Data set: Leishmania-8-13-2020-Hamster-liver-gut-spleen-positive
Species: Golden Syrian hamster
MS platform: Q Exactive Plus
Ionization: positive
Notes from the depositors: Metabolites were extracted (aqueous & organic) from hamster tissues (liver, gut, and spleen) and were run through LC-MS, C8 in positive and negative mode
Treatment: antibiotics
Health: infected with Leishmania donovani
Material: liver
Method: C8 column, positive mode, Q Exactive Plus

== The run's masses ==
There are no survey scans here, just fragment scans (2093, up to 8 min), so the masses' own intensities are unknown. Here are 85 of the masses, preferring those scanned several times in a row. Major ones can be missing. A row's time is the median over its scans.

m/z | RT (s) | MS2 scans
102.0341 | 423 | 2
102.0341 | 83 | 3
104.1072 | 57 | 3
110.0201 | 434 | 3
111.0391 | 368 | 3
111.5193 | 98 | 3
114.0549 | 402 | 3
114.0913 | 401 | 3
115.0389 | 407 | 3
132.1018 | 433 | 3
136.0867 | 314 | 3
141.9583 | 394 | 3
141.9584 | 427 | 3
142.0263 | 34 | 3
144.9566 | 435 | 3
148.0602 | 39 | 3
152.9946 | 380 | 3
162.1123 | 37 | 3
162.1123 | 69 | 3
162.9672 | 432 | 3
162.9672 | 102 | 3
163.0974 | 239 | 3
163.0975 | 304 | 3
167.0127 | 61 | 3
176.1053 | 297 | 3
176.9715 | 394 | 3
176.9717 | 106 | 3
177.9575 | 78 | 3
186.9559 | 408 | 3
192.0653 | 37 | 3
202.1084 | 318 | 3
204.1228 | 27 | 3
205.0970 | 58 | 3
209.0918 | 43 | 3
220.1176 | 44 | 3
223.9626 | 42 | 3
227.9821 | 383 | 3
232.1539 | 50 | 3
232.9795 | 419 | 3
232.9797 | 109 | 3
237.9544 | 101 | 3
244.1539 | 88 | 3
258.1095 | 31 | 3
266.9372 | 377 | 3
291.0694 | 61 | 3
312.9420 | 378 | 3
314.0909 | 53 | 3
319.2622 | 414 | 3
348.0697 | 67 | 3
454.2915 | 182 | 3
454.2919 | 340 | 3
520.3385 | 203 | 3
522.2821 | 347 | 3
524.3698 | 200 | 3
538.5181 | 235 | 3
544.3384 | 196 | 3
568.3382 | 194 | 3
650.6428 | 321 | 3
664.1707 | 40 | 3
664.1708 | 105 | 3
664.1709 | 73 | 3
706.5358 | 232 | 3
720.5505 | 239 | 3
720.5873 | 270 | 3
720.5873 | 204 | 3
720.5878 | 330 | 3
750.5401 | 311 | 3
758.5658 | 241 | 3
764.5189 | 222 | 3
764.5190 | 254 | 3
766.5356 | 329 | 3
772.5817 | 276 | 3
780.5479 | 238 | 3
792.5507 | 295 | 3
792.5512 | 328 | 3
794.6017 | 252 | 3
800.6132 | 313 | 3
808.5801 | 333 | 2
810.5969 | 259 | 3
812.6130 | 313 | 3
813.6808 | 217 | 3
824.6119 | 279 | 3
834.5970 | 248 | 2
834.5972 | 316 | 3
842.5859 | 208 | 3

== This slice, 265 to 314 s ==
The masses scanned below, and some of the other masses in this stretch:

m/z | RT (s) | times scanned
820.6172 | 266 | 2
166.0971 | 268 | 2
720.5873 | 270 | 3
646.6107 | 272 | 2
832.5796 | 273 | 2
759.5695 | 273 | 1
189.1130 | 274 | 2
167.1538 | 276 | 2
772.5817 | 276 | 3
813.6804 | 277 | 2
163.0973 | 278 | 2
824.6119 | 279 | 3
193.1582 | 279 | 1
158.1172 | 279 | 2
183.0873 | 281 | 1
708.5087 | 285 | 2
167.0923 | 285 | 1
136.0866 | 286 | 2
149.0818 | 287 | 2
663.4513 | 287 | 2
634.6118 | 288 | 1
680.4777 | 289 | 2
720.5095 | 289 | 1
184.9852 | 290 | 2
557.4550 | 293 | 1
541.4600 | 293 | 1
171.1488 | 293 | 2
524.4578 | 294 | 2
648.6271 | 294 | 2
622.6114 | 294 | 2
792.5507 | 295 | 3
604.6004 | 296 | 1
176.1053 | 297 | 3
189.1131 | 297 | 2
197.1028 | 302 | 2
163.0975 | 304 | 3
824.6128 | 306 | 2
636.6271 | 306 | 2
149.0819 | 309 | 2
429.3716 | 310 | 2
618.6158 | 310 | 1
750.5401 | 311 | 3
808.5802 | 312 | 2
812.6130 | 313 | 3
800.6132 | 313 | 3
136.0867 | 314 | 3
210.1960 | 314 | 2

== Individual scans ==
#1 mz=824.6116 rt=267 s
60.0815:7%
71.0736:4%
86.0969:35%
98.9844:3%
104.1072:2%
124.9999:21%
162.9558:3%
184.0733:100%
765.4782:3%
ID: Ion formula C47H87NO8P+; adduct and structure open. (p = 0.99).
Peak formulas, by exact mass:
- 60.0815: C3H10N+
- 86.0969: C5H12N+
- 124.9999: C2H6O4P+
- 184.0733: C5H15NO4P+

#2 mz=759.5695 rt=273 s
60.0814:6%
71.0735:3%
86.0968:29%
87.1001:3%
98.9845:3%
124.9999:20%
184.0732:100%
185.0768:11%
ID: Low-mass fragments fit 86.0968 C5H12N+, 60.0814 C3H10N+. No confident formula. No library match.

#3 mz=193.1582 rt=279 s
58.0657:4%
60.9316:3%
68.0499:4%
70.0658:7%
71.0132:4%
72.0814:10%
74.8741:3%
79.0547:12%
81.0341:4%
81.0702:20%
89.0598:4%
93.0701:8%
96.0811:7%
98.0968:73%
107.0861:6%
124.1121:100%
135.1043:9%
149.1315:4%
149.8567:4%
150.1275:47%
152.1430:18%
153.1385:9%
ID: Ion formula C13H21O+; adduct and structure open. A better scan would help confirm this. Some main peaks are unassigned, so the spectrum may be mixed.

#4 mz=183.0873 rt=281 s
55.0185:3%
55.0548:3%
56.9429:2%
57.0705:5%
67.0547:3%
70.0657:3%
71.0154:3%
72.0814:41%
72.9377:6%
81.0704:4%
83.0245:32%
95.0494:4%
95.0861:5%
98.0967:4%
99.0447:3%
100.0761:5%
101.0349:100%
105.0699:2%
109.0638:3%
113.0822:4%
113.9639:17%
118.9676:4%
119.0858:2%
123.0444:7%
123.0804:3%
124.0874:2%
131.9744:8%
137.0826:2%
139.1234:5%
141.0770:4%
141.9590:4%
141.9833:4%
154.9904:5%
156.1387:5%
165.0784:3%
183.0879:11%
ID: Candidate ion formulas, none certain: C7H11N4O2+, score 0.79. If right, neutral C7H10N4O2, [M+H]+. If C7H11N4O2+: fragments: 141.0770 C5H9N4O+, 101.0349 C3H5N2O2+, 100.0761 C5H10NO+, 83.0245 C3H3N2O+, 72.0814 C4H10N+, 57.0705 C4H9+. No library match.

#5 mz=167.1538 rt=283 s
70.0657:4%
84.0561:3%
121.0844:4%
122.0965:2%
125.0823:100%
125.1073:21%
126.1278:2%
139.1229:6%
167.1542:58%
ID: Ion formula probably C10H19N2+. Some main peaks are unassigned, so the spectrum may be mixed.

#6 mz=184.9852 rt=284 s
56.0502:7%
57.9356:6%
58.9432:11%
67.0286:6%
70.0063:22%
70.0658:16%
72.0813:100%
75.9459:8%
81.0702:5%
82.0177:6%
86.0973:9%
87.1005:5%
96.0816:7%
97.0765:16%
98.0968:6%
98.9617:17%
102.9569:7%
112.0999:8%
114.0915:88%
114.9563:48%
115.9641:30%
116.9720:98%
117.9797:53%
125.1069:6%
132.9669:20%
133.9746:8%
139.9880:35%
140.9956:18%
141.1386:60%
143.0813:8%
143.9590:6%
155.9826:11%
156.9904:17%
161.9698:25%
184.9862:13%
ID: Reads as inorganic or metal-containing ion. A better scan would help confirm this. (p = 0.78)

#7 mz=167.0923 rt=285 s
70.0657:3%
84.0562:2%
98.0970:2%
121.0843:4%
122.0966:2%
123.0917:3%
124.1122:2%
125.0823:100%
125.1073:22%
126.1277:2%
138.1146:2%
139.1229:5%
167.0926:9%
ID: Ion C7H11N4O+, likely [M+H]+ of C7H10N4O; structure open. (p = 0.70).
Candidates for C7H10N4O [M+H]+, with the chance of each:
- CC(=O)Nc1nc(C)nc(C)n1 (in silico) 0.07
- CC(=O)Nc1nnc(C)c(C)n1 (in silico) 0.05
- not listed 0.88
Peak formulas, by exact mass:
- 125.0823: C5H9N4+ (C2H2O lost)
- 167.0926: C7H11N4O+ (precursor)

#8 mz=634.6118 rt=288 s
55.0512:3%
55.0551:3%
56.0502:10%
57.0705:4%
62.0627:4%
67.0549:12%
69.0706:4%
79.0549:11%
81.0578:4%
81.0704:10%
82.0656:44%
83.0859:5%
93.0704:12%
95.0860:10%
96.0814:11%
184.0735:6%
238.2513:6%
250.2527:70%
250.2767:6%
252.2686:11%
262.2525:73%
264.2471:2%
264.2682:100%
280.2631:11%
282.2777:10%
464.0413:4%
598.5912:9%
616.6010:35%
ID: Level 3: Cer 41:2;O2 | C41H79NO3 | [M+H]+. Sum composition; the individual chains are not resolved.
Peak formulas, by exact mass:
- 56.0502: C3H6N+
- 67.0549: C5H7+
- 79.0549: C6H7+
- 81.0704: C6H9+
- 82.0656: C5H8N+
- 83.0859: C6H11+
- 93.0704: C7H9+
- 95.0860: C7H11+
- 96.0814: C6H10N+
- 250.2527: C17H32N+
- 252.2686: C17H34N+
- 262.2525: C18H32N+
- 264.2682: C18H34N+
- 280.2631: C18H34NO+
- 598.5912: C41H76NO+ (2 H2O lost)

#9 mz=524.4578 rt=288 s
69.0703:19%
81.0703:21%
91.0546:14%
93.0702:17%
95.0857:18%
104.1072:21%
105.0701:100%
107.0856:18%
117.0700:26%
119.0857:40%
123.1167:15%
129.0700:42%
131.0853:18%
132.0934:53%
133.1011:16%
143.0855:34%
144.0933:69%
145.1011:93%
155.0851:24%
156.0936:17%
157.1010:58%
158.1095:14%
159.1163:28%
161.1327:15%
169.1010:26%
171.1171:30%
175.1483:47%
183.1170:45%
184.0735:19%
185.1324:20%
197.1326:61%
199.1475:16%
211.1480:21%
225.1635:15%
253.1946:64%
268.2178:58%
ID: Low-mass fragments fit 171.1171 C13H15+, 169.1010 C13H13+, 161.1327 C12H17+, 157.1010 C12H13+, 155.0851 C12H11+, 145.1011 C11H13+, 143.0855 C11H11+, 133.1011 C10H13+, 131.0853 C10H11+, 129.0700 C10H9+, 123.1167 C9H15+, 119.0857 C9H11+, 117.0700 C9H9+, 107.0856 C8H11+, 105.0701 C8H9+, 104.1072 C5H14NO+, 95.0857 C7H11+, 93.0702 C7H9+, 91.0546 C7H7+, 81.0703 C6H9+, 69.0703 C5H9+. Candidate ion formulas, none certain: C32H63NO2P+, score 0.10. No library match.

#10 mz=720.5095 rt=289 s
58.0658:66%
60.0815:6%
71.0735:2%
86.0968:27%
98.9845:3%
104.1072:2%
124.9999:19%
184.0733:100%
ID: Low-mass fragments fit 86.0968 C5H12N+, 60.0815 C3H10N+, 58.0658 C3H8N+. No confident formula. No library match.

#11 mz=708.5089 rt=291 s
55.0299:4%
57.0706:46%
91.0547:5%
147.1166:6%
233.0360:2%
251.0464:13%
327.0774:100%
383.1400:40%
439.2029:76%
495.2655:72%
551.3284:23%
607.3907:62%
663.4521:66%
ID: Neutral losses: C2H7N to 663.4521. Low-mass fragments fit 147.1166 C11H15+, 91.0547 C7H7+, 57.0706 C4H9+. Candidate ion formulas, none certain: C46H66N3O3+, score 0.08. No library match.

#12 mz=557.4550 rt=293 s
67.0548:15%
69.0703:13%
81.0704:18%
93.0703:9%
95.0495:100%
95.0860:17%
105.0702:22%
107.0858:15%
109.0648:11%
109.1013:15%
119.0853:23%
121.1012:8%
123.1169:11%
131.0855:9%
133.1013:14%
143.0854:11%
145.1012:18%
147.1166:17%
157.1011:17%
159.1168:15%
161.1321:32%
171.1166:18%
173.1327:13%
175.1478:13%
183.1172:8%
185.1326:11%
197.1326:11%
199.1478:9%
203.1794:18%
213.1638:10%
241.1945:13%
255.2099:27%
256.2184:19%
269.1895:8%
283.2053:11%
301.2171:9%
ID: Ion formula probably C36H61O4+. (p = 0.69).
Peak formulas, by exact mass:
- 67.0548: C5H7+
- 69.0703: C5H9+
- 81.0704: C6H9+
- 93.0703: C7H9+
- 95.0495: C6H7O+
- 95.0860: C7H11+
- 105.0702: C8H9+
- 107.0858: C8H11+
- 109.0648: C7H9O+
- 109.1013: C8H13+
- 119.0853: C9H11+
- 121.1012: C9H13+
- 123.1169: C9H15+
- 131.0855: C10H11+
- 133.1013: C10H13+
- 143.0854: C11H11+
- 145.1012: C11H13+
- 147.1166: C11H15+
- 157.1011: C12H13+
- 159.1168: C12H15+
- 161.1321: C12H17+
- 171.1166: C13H15+
- 173.1327: C13H17+
- 175.1478: C13H19+
- 183.1172: C14H15+
- 185.1326: C14H17+
- 197.1326: C15H17+
- 199.1478: C15H19+
- 203.1794: C15H23+
- 213.1638: C16H21+
- 241.1945: C18H25+
- 256.2184: C19H28+•
- 269.1895: C19H25O+
- 283.2053: C20H27O+
- 301.2171: C20H29O2+

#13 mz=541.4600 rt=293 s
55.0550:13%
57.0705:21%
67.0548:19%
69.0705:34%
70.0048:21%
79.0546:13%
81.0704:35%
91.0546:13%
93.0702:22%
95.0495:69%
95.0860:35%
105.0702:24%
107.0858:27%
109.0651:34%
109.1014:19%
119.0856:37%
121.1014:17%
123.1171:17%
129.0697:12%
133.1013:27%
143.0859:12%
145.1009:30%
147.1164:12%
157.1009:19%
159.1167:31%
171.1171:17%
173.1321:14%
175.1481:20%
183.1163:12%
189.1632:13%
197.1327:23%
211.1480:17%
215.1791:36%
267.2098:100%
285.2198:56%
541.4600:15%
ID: Ion formula C36H61O3+; adduct and structure open. (p = 0.91).
Candidates for C36H60O3 [M+H]+, with the chance of each:
- CCCCCCCCCCCCCCCC(=O)OCC=C(C)C=CC=C(C)C=CC12OC1(C)CCCC2(C)C 0.16
- not listed 0.84
Peak formulas, by exact mass:
- 55.0550: C4H7+
- 57.0705: C4H9+
- 67.0548: C5H7+
- 69.0705: C5H9+
- 79.0546: C6H7+
- 81.0704: C6H9+
- 91.0546: C7H7+
- 93.0702: C7H9+
- 95.0495: C6H7O+
- 95.0860: C7H11+
- 105.0702: C8H9+
- 107.0858: C8H11+
- 109.0651: C7H9O+
- 109.1014: C8H13+
- 119.0856: C9H11+
- 121.1014: C9H13+
- 123.1171: C9H15+
- 129.0697: C10H9+
- 133.1013: C10H13+
- 143.0859: C11H11+
- 145.1009: C11H13+
- 147.1164: C11H15+
- 157.1009: C12H13+
- 159.1167: C12H15+
- 171.1171: C13H15+
- 173.1321: C13H17+
- 175.1481: C13H19+
- 183.1163: C14H15+
- 197.1327: C15H17+
- 211.1480: C16H19+
- 215.1791: C16H23+
- 541.4600: C36H61O3+ (precursor)

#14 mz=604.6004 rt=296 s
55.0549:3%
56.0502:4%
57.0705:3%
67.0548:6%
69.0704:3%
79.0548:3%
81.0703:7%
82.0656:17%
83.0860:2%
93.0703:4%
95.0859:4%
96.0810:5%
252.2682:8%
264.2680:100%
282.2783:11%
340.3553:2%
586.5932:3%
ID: Ion formula C40H78NO2+; adduct and structure open. (p = 1.00). Likely class: Sphingolipids.
Peak formulas, by exact mass:
- 56.0502: C3H6N+
- 67.0548: C5H7+
- 81.0703: C6H9+
- 82.0656: C5H8N+
- 93.0703: C7H9+
- 95.0859: C7H11+
- 96.0810: C6H10N+
- 252.2682: C17H34N+
- 264.2680: C18H34N+

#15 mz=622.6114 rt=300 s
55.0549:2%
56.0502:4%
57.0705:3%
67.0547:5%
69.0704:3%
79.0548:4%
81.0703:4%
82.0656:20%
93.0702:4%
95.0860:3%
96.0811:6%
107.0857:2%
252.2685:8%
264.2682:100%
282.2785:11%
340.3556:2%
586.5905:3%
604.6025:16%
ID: Level 3: Cer 18:1;O2/22:0 | C40H79NO3 | [M+H]+.
Peak formulas, by exact mass:
- 67.0547: C5H7+
- 81.0703: C6H9+
- 82.0656: C5H8N+
- 96.0811: C6H10N+
- 252.2685: C17H34N+
- 264.2682: C18H34N+
- 282.2785: C18H36NO+
- 604.6025: C40H78NO2+ (H2O lost)

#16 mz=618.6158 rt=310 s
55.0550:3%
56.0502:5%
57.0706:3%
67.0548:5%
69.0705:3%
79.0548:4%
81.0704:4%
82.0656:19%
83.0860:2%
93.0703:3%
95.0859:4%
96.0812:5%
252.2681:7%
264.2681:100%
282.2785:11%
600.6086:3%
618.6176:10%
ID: Fragments are those of a ceramide. Mass fits Cer 18:1;O2/23:0, C41H81NO3, as [M+H-H2O]+.
Peak formulas, by exact mass:
- 56.0502: C3H6N+
- 67.0548: C5H7+
- 81.0704: C6H9+
- 82.0656: C5H8N+
- 96.0812: C6H10N+
- 252.2681: C17H34N+
- 264.2681: C18H34N+
- 282.2785: C18H36NO+
- 618.6176: C41H80NO2+ (precursor)

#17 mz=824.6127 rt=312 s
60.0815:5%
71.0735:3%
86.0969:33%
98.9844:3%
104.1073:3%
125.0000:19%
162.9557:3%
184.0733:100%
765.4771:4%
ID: Ion formula C47H87NO8P+; adduct and structure open. (p = 0.99). Likely class: Glycerophospholipids.
Peak formulas, by exact mass:
- 60.0815: C3H10N+
- 86.0969: C5H12N+
- 125.0000: C2H6O4P+
- 184.0733: C5H15NO4P+

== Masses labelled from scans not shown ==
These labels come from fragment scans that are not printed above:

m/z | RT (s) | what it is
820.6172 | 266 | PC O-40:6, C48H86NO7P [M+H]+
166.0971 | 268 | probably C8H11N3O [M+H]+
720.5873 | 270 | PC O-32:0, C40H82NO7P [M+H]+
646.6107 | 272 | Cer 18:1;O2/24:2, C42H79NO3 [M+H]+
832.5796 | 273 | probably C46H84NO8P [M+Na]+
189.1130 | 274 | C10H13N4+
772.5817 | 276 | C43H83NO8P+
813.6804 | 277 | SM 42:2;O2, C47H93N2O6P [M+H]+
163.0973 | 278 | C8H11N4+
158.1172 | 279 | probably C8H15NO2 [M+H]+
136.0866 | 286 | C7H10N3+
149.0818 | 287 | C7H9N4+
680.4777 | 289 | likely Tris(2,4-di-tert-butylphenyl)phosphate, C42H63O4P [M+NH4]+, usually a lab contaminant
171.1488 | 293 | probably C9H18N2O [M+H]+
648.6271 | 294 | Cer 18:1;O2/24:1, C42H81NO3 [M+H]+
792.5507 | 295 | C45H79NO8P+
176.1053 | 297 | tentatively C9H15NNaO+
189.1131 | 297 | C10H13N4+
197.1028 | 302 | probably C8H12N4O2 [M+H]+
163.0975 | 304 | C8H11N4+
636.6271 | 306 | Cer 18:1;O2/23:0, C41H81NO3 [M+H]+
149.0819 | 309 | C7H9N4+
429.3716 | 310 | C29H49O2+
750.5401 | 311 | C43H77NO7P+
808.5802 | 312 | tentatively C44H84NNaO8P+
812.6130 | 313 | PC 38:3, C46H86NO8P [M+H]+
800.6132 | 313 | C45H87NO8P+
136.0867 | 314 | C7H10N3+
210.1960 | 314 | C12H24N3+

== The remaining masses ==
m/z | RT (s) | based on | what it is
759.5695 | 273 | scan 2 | not assigned
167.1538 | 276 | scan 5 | tentatively C10H19N2+ (the spectrum may be mixed)
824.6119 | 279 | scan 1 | C47H87NO8P+
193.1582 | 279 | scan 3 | probably C13H21O+ (the spectrum may be mixed)
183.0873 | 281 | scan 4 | not assigned
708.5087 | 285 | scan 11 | not assigned
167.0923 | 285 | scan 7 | probably C7H10N4O [M+H]+
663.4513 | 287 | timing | probably [M+H]+ of the molecule that gives 680.4777 (likely Tris(2,4-di-tert-butylphenyl)phosphate), usually a lab contaminant
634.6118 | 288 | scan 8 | Cer 41:2;O2, C41H79NO3 [M+H]+
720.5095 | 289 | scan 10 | not assigned
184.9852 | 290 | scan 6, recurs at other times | probably an inorganic or metal-containing ion (perhaps background, or a peak's tail)
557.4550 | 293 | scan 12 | tentatively C36H61O4+
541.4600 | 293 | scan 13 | C36H61O3+
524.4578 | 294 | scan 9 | not assigned
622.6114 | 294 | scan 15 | Cer 18:1;O2/22:0, C40H79NO3 [M+H]+
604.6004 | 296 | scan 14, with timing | probably [M+H-H2O]+ of the molecule that gives 622.6114 (Cer 18:1;O2/22:0)
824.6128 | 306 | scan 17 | C47H87NO8P+
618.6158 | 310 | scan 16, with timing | probably [M+H-H2O]+ of the molecule that gives 636.6271 (Cer 18:1;O2/23:0)

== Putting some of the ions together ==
- At 289 s, 2 masses probably come from one molecule, likely Tris(2,4-di-tert-butylphenyl)phosphate (C42H63O4P), usually a lab contaminant: 680.4777 [M+NH4]+ and 663.4513 [M+H]+.
- At 294 s, 2 masses probably come from one molecule, Cer 18:1;O2/22:0 (C40H79NO3): 622.6114 [M+H]+ and 604.6004 [M+H-H2O]+.
- At 306 s, 2 masses probably come from one molecule, Cer 18:1;O2/23:0 (C41H81NO3): 636.6271 [M+H]+ and 618.6158 [M+H-H2O]+.